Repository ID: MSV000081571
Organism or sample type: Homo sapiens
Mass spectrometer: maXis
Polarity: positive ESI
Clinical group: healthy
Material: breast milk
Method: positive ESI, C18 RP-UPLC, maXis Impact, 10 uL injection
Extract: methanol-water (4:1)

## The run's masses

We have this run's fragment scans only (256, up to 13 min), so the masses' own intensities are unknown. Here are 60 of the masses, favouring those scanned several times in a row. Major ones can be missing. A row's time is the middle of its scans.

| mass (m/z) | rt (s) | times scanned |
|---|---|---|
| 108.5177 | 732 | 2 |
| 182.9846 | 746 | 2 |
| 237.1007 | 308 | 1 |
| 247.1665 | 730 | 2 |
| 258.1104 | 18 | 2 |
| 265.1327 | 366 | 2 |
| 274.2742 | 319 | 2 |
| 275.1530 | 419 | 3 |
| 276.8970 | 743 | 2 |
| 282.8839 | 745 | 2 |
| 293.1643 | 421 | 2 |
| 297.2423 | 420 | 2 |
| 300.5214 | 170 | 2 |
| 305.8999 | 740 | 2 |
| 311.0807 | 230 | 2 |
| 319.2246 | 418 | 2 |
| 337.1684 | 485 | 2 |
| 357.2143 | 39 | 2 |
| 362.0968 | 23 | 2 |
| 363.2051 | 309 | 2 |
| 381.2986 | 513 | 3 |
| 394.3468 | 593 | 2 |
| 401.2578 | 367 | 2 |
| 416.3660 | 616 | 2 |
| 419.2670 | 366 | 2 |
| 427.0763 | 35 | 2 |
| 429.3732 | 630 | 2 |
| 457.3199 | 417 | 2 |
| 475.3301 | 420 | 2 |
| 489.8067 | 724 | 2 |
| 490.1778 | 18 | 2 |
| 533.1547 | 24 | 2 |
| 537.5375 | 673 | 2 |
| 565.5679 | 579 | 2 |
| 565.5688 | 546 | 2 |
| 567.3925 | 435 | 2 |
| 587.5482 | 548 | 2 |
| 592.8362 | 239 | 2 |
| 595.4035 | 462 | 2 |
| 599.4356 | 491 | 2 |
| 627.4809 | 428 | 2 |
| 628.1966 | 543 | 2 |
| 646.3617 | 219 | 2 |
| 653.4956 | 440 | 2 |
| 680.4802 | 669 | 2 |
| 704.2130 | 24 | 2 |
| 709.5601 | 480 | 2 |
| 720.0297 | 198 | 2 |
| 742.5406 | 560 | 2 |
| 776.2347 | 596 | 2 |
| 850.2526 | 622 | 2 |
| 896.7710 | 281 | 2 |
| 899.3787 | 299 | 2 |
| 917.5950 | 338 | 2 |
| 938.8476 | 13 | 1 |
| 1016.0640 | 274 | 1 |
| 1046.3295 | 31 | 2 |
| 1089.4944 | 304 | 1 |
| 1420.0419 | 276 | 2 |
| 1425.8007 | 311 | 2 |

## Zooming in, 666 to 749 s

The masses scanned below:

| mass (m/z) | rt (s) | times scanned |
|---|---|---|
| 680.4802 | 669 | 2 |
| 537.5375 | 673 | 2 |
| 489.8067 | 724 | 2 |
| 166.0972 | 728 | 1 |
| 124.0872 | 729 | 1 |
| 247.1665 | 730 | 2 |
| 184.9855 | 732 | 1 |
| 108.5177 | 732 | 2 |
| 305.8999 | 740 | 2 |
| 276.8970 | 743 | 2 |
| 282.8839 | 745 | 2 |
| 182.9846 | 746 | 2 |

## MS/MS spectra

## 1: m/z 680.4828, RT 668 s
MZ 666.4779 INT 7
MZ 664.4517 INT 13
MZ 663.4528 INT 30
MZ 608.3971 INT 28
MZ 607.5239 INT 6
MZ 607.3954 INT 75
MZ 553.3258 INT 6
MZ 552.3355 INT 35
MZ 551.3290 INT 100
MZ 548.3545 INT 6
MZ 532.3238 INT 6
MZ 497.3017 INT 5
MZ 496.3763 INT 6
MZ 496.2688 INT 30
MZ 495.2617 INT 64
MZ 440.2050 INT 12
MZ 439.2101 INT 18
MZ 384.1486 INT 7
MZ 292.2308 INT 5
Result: Likely Tris(2,4-di-tert-butylphenyl)phosphate, CC(C)(C)c1ccc(OP(=O)(Oc2ccc(C(C)(C)C)cc2C(C)(C)C)Oc2ccc(C(C)(C)C)cc2C(C)(C)C)c(C(C)(C)C)c1 (C42H63O4P, [M+NH4]+). Estimated probability 0.79.
Ranked candidates for C42H63O4P [M+NH4]+:
- Tris(2,4-di-tert-butylphenyl)phosphate, CC(C)(C)c1ccc(OP(=O)(Oc2ccc(C(C)(C)C)cc2C(C)(C)C)Oc2ccc(C(C)(C)C)cc2C(C)(C)C)c(C(C)(C)C)c1 0.79
- something else 0.21
Assigned peaks:
- 551.3290 = C34H48O4P+
- 552.3355 = C34H49O4P+•
- 663.4528 = C42H64O4P+ (NH3 lost)
- 664.4517 = C41H63NO4P+ (CH4 lost)

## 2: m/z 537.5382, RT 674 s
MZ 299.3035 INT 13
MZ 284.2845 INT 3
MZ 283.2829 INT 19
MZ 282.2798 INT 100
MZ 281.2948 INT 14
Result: Tentatively N-[2-(hexadecanoylamino)ethyl]hexadecanamide, CCCCCCCCCCCCCCCC(=O)NCCNC(=O)CCCCCCCCCCCCCCC or a related isomer (C34H68N2O2, [M+H]+). A better scan would help confirm this. Estimated probability 0.61.
Assigned peaks:
- 281.2948 = C18H37N2+
- 282.2798 = C18H36NO+

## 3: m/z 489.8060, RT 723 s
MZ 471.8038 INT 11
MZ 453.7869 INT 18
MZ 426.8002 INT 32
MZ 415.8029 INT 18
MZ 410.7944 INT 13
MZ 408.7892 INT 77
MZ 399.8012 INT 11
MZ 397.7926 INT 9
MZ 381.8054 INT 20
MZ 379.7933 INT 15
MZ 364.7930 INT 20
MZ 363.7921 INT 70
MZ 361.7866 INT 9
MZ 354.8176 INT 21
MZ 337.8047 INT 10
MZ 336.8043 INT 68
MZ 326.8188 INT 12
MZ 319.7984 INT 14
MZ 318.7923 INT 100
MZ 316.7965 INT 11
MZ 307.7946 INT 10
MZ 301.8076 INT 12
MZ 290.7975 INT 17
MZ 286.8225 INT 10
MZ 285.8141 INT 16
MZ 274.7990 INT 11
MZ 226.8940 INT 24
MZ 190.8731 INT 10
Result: Likely inorganic or metal-containing ion. Estimated probability 0.80.

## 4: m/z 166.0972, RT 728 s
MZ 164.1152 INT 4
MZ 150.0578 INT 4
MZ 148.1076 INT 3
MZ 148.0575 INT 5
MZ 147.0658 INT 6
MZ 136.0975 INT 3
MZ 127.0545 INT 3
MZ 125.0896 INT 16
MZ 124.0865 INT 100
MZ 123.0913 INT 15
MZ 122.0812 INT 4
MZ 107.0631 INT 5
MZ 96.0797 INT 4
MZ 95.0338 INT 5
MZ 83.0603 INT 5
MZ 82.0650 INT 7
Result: C8H12N3O+; most likely C8H11N3O as [M+H]+. No structure assigned. Estimated probability 0.76.
Ranked candidates for C8H11N3O [M+H]+:
- CC(=O)Nc1nc(N)ccc1C (in silico) 0.08
- CC(=O)Nc1cc(C)cc(N)n1 (in silico) 0.04
- CC(=O)Nc1ccc(C)c(N)n1 (in silico) 0.04
- something else 0.84
Assigned peaks:
- 82.0650 = C5H8N+ (C3H4N2O lost)
- 83.0603 = C4H7N2+ (C4H5NO lost)
- 123.0913 = C7H11N2+ (HNCO lost)
- 124.0865 = C6H10N3+ (C2H2O lost)

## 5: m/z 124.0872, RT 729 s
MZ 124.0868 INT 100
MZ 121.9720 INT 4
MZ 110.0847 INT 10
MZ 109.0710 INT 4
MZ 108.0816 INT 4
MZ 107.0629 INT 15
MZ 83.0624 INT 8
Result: Tentative composition C6H10N3+.

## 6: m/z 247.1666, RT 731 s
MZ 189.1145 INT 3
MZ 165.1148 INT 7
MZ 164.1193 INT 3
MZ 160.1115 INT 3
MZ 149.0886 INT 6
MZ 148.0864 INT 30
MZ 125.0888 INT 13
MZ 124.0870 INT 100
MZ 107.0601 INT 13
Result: Tentative composition C12H19N6+. Estimated probability 0.74.
Assigned peaks:
- 107.0601 = C6H7N2+
- 124.0870 = C6H10N3+
- 148.0864 = C8H10N3+ (C4H9N3 lost)

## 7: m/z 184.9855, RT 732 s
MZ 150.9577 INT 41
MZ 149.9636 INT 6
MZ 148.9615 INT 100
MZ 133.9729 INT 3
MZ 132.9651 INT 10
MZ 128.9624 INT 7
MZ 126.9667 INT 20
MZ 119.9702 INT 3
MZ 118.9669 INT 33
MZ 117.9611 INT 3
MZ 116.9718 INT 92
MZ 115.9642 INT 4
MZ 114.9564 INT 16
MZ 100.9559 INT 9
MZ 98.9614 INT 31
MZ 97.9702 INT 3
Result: Likely inorganic or metal-containing ion. Estimated probability 0.80.

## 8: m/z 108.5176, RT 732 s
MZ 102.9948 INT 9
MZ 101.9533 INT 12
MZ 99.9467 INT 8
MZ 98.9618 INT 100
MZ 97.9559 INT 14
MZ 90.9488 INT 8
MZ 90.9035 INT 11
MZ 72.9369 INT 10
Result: Likely inorganic or metal-containing ion. Estimated probability 0.80.

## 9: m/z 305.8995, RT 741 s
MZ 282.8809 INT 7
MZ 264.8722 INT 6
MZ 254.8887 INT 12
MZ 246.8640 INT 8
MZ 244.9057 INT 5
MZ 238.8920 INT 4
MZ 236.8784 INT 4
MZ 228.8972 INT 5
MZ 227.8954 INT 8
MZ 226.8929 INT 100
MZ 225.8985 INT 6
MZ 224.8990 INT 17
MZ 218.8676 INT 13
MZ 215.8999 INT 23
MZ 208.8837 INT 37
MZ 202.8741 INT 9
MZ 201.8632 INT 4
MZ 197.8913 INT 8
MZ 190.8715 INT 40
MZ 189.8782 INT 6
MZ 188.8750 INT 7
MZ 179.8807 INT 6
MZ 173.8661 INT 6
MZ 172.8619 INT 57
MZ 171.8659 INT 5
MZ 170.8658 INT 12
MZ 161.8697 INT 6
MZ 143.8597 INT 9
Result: Likely inorganic or metal-containing ion. Estimated probability 0.80.

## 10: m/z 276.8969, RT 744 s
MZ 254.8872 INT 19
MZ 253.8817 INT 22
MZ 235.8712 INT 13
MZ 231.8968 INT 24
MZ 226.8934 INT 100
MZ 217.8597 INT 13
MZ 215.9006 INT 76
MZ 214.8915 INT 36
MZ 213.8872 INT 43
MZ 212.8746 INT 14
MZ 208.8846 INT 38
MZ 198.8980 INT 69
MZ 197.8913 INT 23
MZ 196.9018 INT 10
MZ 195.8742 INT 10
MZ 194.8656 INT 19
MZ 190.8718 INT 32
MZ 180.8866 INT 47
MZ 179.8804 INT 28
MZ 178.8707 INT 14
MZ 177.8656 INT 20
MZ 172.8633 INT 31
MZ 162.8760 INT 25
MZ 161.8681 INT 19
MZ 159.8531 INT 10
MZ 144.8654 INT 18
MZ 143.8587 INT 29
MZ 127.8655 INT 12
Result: Likely inorganic or metal-containing ion. Estimated probability 0.80.

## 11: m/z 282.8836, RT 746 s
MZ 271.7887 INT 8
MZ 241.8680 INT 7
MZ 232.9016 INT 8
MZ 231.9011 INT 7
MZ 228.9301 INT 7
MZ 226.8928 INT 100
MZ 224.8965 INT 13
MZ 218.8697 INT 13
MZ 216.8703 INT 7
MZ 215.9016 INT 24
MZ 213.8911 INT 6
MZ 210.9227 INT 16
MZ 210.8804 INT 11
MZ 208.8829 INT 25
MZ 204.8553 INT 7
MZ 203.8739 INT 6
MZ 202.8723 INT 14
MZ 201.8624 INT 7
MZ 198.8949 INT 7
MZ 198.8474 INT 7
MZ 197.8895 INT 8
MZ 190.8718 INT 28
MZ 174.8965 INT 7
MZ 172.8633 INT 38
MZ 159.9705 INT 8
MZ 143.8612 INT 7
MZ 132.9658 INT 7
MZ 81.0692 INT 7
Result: Likely inorganic or metal-containing ion. Estimated probability 0.65.

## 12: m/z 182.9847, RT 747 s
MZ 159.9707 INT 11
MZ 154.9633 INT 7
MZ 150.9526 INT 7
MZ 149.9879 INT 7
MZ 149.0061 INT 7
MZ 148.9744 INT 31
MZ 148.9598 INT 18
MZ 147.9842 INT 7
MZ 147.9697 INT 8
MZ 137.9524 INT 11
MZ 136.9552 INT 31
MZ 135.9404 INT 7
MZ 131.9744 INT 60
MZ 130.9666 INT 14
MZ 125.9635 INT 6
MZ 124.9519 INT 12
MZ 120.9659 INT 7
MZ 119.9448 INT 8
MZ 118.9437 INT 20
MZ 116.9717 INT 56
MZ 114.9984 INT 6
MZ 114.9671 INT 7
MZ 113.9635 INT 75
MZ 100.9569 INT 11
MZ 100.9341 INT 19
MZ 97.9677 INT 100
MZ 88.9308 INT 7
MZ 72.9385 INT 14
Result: Likely inorganic or metal-containing ion. Estimated probability 0.80.

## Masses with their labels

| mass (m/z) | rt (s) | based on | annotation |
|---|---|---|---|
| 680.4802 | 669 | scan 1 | likely Tris(2,4-di-tert-butylphenyl)phosphate, C42H63O4P [M+NH4]+, usually a lab contaminant |
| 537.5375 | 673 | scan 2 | tentatively N-[2-(hexadecanoylamino)ethyl]hexadecanamide or an isomer, C34H68N2O2 [M+H]+, usually a lab contaminant |
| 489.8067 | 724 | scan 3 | probably an inorganic or metal-containing ion |
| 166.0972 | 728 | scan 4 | probably C8H11N3O [M+H]+ |
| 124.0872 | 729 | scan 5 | tentatively C6H10N3+ |
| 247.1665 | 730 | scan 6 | tentatively C12H19N6+ |
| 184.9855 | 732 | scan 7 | probably an inorganic or metal-containing ion |
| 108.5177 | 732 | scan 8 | probably an inorganic or metal-containing ion |
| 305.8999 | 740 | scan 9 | probably an inorganic or metal-containing ion |
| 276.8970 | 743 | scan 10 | probably an inorganic or metal-containing ion |
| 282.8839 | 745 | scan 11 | probably an inorganic or metal-containing ion |
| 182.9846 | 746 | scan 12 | probably an inorganic or metal-containing ion |